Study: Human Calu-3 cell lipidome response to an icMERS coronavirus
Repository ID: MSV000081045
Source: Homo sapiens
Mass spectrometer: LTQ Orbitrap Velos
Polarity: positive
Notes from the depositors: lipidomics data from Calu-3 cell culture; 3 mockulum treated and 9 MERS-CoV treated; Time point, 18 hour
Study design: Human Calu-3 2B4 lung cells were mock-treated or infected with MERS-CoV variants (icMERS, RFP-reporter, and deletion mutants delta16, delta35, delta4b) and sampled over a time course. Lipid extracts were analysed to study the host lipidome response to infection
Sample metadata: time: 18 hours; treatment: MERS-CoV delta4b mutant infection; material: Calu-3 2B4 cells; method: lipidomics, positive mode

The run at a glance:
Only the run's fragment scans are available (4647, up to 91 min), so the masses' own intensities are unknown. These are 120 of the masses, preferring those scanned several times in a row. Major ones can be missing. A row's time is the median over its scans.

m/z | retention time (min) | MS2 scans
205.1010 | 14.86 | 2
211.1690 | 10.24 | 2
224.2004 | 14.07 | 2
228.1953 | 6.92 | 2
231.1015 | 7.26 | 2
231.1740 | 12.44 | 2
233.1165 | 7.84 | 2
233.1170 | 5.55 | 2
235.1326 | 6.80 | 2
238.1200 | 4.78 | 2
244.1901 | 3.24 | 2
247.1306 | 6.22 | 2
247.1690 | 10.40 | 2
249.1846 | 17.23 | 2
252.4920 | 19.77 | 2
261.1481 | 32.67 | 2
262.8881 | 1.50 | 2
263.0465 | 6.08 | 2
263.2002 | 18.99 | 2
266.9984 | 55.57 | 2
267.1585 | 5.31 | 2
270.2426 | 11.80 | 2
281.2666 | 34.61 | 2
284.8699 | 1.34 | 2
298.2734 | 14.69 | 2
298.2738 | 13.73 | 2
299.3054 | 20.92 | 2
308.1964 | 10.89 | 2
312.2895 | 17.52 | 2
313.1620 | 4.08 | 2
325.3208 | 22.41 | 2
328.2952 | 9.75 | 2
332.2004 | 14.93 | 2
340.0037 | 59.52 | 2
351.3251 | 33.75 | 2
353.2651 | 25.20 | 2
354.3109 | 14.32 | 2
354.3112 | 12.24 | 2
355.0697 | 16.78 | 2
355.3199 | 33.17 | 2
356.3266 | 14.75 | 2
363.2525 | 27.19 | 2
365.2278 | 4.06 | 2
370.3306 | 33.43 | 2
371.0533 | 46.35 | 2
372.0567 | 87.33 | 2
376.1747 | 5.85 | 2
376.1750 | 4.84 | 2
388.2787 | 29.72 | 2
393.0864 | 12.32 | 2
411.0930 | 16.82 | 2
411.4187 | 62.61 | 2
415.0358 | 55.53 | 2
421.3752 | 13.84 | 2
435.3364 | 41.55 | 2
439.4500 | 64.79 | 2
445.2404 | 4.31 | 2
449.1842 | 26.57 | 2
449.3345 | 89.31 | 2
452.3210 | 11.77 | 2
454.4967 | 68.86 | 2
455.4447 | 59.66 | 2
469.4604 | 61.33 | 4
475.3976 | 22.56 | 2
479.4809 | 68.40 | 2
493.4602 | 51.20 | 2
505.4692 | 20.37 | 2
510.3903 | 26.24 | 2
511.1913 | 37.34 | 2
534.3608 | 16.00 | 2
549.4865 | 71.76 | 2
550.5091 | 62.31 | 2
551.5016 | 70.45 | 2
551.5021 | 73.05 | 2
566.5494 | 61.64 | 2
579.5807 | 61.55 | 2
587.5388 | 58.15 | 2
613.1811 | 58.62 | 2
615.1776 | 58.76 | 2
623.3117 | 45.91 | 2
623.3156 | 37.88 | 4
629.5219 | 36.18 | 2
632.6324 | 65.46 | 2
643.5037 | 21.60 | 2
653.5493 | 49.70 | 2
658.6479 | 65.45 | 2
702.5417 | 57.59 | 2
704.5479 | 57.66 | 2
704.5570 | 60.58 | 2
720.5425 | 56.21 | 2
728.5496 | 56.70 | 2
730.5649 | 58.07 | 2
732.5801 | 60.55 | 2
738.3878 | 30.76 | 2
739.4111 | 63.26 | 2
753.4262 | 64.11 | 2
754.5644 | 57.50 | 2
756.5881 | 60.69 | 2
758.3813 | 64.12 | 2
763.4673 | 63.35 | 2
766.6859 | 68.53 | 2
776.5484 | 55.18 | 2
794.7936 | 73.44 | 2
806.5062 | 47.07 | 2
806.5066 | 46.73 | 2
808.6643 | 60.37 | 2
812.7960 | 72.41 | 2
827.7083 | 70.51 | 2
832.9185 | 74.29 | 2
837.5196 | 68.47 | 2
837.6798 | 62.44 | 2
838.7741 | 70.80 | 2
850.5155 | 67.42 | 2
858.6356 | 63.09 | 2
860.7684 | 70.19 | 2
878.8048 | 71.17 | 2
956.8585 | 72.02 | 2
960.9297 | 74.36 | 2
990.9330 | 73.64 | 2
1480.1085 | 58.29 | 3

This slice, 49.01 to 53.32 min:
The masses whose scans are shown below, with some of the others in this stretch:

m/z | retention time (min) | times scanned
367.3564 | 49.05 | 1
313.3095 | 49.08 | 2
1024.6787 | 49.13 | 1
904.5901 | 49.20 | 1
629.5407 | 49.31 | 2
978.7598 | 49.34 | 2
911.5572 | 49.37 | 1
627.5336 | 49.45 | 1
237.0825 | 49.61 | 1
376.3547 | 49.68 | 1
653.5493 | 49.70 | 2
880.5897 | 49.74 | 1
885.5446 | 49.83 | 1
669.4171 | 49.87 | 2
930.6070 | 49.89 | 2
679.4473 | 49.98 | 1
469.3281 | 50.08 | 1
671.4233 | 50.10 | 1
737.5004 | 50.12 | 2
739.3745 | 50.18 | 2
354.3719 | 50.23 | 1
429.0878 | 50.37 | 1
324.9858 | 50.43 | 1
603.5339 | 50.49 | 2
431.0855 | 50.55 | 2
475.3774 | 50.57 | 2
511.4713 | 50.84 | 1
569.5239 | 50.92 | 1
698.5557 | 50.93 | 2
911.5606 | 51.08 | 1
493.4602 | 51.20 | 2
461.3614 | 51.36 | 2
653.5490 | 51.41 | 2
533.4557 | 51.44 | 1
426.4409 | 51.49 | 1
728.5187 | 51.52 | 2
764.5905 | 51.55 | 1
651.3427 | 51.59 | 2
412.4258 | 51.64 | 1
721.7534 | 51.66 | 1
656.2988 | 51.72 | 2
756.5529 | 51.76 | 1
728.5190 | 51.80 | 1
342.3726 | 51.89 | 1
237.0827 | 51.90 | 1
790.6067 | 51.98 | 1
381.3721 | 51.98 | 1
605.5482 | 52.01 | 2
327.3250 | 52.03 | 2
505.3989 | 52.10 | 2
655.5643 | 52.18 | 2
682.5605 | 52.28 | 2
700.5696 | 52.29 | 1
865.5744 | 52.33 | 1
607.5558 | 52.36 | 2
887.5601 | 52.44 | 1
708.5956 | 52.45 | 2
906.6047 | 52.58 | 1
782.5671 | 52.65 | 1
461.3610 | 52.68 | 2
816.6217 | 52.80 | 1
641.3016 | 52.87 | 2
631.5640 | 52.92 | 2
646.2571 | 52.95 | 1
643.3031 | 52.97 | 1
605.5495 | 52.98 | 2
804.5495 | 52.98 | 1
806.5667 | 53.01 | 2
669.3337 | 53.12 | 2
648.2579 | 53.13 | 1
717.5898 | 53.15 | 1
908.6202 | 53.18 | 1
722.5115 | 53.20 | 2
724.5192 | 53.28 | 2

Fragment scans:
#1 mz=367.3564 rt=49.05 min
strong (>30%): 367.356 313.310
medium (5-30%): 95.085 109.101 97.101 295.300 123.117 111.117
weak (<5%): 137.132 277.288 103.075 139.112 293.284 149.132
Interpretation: Composition C24H47O2+; not identified further.
Assigned peaks: 95.085 = C7H11+; 97.101 = C7H13+; 109.101 = C8H13+; 111.117 = C8H15+; 123.117 = C9H15+; 137.132 = C10H17+; 295.300 = C20H39O+ loss of C4H8O; 313.310 = C20H41O2+ loss of C4H6; 367.356 = precursor

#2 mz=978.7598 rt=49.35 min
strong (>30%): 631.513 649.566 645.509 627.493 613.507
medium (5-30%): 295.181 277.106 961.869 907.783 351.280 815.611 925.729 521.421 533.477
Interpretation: Ion formula probably C57H104NO11+. This scan alone may not settle the call.
Assigned peaks: 277.106 = C15H17O5+; 613.507 = C39H67NO4+•; 631.513 = C36H71O8+; 645.509 = C40H69O6+; 649.566 = C40H75NO5+•; 815.611 = C45H85NO11+•; 925.729 = C54H101O11+ loss of C3H3N

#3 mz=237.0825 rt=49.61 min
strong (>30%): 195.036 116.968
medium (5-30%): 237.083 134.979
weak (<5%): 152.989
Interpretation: Likely inorganic or metal-containing ion.

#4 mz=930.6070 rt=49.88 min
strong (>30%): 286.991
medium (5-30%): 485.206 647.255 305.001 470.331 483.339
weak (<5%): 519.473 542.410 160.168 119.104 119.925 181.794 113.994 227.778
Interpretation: Ion formula probably C49H89NO13P+. This scan alone may not settle the call.
Assigned peaks: 286.991 = C9H5NO10+•; 470.331 = C22H48NO9+; 485.206 = C26H31NO8+•

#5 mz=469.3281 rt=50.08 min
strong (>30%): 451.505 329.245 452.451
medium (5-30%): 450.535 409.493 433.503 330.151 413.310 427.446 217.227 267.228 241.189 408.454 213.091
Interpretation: Ion formula probably C28H46NaO4+. Another ion of the same compound would help confirm this.

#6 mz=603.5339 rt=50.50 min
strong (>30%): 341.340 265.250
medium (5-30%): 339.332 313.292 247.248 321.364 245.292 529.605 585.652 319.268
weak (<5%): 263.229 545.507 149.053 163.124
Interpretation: Ion formula probably C39H71O4+.
Assigned peaks: 341.340 = C22H45O2+

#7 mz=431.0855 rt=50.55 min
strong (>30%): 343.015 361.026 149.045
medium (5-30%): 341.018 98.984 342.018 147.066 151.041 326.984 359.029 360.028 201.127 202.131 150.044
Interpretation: Likely metal adduct ion.

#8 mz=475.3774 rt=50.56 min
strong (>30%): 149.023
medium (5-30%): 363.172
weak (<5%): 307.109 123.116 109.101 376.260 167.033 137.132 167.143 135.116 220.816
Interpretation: Ion C30H51O4+, likely [M+H]+ of C30H50O4; structure open.
Assigned peaks: 149.023 = C8H5O3+

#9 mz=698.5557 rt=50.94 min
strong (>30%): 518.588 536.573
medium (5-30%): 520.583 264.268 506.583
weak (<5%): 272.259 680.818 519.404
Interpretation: Composition C40H76NO8+; not identified further. This scan alone may not settle the call. Much of the strong signal is not assigned to this ion.

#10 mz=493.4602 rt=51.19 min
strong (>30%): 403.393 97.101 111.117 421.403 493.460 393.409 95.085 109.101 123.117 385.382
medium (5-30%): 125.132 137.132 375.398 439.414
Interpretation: Formula candidates: C32H61O3+, score 0.89. Under C32H61O3+: fragments: 439.414 C28H55O3+, 421.403 C28H53O2+, 403.393 C28H51O+, 393.409 C27H53O+, 375.398 C27H51+, 137.132 C10H17+, 125.132 C9H17+, 123.117 C9H15+, 111.117 C8H15+, 109.101 C8H13+, 97.101 C7H13+, 95.085 C7H11+. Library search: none.

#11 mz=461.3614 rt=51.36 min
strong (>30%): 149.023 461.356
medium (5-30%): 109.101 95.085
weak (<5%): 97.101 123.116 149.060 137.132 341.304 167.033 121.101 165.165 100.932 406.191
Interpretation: Formula candidates: C29H49O4+, score 0.88. Under C29H49O4+: fragments: 149.023 C8H5O3+, 109.101 C8H13+, 97.101 C7H13+, 95.085 C7H11+. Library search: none.

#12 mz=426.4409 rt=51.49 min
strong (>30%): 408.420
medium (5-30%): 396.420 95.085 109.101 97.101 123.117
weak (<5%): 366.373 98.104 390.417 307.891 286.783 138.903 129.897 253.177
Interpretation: Fragments with one fitting formula: 123.117 C9H15+, 109.101 C8H13+, 97.101 C7H13+, 95.085 C7H11+. No confident formula. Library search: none.

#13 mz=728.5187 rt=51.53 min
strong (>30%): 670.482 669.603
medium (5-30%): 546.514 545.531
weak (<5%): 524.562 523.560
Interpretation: Composition C38H76NNaO8P+; not identified further. This scan alone may not settle the call.

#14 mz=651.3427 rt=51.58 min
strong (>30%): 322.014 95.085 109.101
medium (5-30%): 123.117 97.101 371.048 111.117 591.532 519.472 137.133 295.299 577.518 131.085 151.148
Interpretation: Fragments with one fitting formula: 151.148 C11H19+, 137.133 C10H17+, 131.085 C10H11+, 123.117 C9H15+, 111.117 C8H15+, 109.101 C8H13+, 97.101 C7H13+, 95.085 C7H11+. No confident formula. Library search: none.

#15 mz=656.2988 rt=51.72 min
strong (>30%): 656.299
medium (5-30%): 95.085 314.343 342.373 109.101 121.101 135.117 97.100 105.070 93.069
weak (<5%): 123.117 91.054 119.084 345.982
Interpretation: Fragments with one fitting formula: 135.117 C10H15+, 123.117 C9H15+, 121.101 C9H13+, 109.101 C8H13+, 105.070 C8H9+, 95.085 C7H11+, 93.069 C7H9+, 91.054 C7H7+. No confident formula. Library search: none.

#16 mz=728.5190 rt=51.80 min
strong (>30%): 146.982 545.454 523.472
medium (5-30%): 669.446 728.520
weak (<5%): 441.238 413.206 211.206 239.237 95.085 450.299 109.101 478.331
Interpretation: Ion C38H76NNaO8P+, likely [M+Na]+ of C38H76NO8P; structure open.
Assigned peaks: 146.982 = C2H5NaO4P+; 669.446 = C35H67NaO8P+ loss of C3H9N; 728.520 = precursor

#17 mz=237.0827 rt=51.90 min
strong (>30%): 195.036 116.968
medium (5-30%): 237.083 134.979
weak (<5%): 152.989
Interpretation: Likely inorganic or metal-containing ion.

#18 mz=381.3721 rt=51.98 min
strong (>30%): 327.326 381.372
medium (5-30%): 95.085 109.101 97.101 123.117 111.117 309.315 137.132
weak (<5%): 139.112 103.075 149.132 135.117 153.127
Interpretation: Composition C25H49O2+; not identified further.
Assigned peaks: 95.085 = C7H11+; 97.101 = C7H13+; 103.075 = C5H11O2+; 109.101 = C8H13+; 111.117 = C8H15+; 123.117 = C9H15+; 137.132 = C10H17+; 139.112 = C9H15O+; 149.132 = C11H17+; 309.315 = C21H41O+ loss of C4H8O; 327.326 = C21H43O2+ loss of C4H6; 381.372 = precursor

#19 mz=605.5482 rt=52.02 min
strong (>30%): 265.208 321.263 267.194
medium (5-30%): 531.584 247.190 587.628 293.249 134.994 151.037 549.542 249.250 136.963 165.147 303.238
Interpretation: Composition C39H73O4+; not identified further. This scan alone may not settle the call.

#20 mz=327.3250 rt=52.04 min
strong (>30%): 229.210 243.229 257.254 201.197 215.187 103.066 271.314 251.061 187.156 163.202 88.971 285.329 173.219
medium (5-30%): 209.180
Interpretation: Composition C21H43O2+; not identified further. This scan alone may not settle the call. Much of the strong signal is not assigned to this ion.

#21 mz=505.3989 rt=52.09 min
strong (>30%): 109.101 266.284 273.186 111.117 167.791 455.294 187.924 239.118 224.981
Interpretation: Ion formula probably C30H53N2O4+.
Assigned peaks: 109.101 = C8H13+; 111.117 = C8H15+; 239.118 = C15H15N2O+; 266.284 = C18H36N+

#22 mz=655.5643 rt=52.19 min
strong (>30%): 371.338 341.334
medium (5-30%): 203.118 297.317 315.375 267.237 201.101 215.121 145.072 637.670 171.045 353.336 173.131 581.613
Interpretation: Composition C43H75O4+; not identified further. This scan alone may not settle the call. Much of the strong signal is not assigned to this ion.

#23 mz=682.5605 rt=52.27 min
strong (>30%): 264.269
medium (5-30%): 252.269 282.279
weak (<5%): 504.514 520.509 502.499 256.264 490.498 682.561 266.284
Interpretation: Probably HexCer 34:1;O2, C40H77NO8, as [M+H-H2O]+.
Assigned peaks: 252.269 = C17H34N+; 264.269 = C18H34N+; 282.279 = C18H36NO+; 504.514 = C34H66NO+; 520.509 = C34H66NO2+; 682.561 = precursor

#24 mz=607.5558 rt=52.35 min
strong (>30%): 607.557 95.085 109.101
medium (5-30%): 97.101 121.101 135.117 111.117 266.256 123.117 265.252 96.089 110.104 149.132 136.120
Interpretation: Ion formula probably C39H73O4+. What was isolated is the M+2 isotope of that ion.

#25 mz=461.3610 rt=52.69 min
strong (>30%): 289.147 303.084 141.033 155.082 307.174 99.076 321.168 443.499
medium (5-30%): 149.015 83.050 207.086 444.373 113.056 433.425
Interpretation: Composition C29H49O4+; not identified further. This scan alone may not settle the call. Much of the strong signal is not assigned to this ion.

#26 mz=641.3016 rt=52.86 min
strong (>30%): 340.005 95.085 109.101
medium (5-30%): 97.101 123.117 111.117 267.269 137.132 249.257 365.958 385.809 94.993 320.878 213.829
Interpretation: Fragments with one fitting formula: 137.132 C10H17+, 123.117 C9H15+, 111.117 C8H15+, 109.101 C8H13+, 97.101 C7H13+, 95.085 C7H11+. No confident formula. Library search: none.

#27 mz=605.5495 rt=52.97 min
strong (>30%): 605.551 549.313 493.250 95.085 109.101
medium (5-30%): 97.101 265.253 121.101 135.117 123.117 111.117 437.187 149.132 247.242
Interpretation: Ion formula probably C39H73O4+.
Assigned peaks: 95.085 = C7H11+; 97.101 = C7H13+; 109.101 = C8H13+; 111.117 = C8H15+; 121.101 = C9H13+; 123.117 = C9H15+; 135.117 = C10H15+; 149.132 = C11H17+; 247.242 = C18H31+; 265.253 = C18H33O+; 605.551 = precursor

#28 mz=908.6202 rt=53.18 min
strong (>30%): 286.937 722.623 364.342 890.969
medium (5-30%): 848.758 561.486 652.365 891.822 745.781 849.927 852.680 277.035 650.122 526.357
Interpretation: Ion formula probably C47H91NO13P+. Much of the strong signal is not assigned to this ion.

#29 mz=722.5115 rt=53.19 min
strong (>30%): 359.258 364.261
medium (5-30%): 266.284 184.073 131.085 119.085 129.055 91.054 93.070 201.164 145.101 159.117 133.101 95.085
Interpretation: Composition C41H73NO7P+; not identified further. Class: Glycerophospholipids.
Assigned peaks: 91.054 = C7H7+; 93.070 = C7H9+; 95.085 = C7H11+; 119.085 = C9H11+; 129.055 = C6H9O3+; 131.085 = C10H11+; 133.101 = C10H13+; 145.101 = C11H13+; 159.117 = C12H15+; 184.073 = C5H15NO4P+; 201.164 = C15H21+; 266.284 = C18H36N+; 359.258 = C23H35O3+; 364.261 = C18H39NO4P+

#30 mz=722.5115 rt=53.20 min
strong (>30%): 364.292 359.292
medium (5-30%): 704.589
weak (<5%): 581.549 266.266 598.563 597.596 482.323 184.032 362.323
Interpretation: Composition C41H73NO7P+; not identified further. This scan alone may not settle the call.

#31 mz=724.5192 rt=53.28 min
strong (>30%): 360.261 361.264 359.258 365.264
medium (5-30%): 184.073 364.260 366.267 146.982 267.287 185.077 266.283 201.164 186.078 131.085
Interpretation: Ion formula probably C41H73NO7P+. What was isolated is the M+2 isotope of that ion.

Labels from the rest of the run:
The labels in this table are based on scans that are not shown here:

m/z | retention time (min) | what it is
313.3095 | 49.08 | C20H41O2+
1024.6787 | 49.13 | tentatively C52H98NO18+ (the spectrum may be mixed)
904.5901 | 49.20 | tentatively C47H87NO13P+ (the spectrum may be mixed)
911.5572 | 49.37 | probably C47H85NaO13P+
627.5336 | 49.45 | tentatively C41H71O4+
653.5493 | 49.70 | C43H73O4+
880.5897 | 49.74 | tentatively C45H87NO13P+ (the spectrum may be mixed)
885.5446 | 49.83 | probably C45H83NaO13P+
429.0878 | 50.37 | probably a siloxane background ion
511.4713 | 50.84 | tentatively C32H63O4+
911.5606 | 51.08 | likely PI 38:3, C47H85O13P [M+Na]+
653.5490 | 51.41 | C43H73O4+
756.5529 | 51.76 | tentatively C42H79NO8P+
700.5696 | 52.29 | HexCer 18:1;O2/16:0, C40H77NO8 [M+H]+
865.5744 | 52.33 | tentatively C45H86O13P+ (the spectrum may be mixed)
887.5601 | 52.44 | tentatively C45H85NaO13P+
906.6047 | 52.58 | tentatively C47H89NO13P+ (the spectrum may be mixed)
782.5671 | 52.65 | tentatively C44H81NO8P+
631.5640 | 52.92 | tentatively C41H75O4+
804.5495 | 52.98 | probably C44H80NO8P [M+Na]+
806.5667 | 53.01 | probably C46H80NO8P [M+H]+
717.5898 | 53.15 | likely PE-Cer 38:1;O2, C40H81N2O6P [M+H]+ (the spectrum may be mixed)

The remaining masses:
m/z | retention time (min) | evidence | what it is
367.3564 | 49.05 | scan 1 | C24H47O2+
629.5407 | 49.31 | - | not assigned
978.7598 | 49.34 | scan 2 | tentatively C57H104NO11+
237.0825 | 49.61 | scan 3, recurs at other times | probably an inorganic or metal-containing ion (perhaps background, or a peak's tail)
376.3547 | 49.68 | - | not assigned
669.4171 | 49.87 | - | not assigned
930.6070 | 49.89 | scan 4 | tentatively C49H89NO13P+
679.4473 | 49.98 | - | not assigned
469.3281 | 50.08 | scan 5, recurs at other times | tentatively C28H46NaO4+ (perhaps background, or a peak's tail)
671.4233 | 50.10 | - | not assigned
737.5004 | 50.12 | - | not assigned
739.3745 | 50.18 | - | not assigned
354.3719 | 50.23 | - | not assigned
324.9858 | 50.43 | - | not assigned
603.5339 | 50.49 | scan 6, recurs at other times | tentatively C39H71O4+ (perhaps background, or a peak's tail)
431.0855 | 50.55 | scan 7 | probably a metal adduct ion
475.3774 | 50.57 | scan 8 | probably C30H50O4 [M+H]+
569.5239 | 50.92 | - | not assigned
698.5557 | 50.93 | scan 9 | probably C40H76NO8+ (the spectrum may be mixed)
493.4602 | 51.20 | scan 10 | not assigned
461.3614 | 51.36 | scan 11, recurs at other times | not assigned (perhaps background, or a peak's tail)
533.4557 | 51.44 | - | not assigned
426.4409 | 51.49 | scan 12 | not assigned
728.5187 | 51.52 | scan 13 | probably C38H76NNaO8P+
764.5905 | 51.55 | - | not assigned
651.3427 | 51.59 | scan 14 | not assigned
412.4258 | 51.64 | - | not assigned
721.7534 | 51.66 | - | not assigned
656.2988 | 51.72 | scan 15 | not assigned
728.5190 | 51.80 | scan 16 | probably C38H76NO8P [M+Na]+
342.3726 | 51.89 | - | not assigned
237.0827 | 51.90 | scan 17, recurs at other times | probably an inorganic or metal-containing ion (perhaps background, or a peak's tail)
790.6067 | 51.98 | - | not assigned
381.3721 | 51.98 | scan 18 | C25H49O2+
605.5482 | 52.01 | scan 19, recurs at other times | probably C39H73O4+ (perhaps background, or a peak's tail)
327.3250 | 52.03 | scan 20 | probably C21H43O2+ (the spectrum may be mixed)
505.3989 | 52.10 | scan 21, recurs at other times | tentatively C30H53N2O4+ (perhaps background, or a peak's tail)
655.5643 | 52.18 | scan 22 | probably C43H75O4+ (the spectrum may be mixed)
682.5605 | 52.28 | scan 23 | likely HexCer 34:1;O2, C40H77NO8 [M+H-H2O]+
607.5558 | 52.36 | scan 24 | perhaps an isotope peak of C39H73O4+
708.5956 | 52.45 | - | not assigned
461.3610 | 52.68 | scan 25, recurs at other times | probably C29H49O4+ (the spectrum may be mixed) (perhaps background, or a peak's tail)
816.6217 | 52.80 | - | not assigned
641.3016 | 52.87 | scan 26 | not assigned
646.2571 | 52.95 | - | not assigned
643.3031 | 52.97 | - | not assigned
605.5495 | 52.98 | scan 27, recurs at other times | tentatively C39H73O4+ (perhaps background, or a peak's tail)
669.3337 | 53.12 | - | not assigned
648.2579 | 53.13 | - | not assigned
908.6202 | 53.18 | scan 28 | tentatively C47H91NO13P+ (the spectrum may be mixed)
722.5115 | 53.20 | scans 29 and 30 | C41H73NO7P+
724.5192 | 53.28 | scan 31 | perhaps an isotope peak of C41H73NO7P+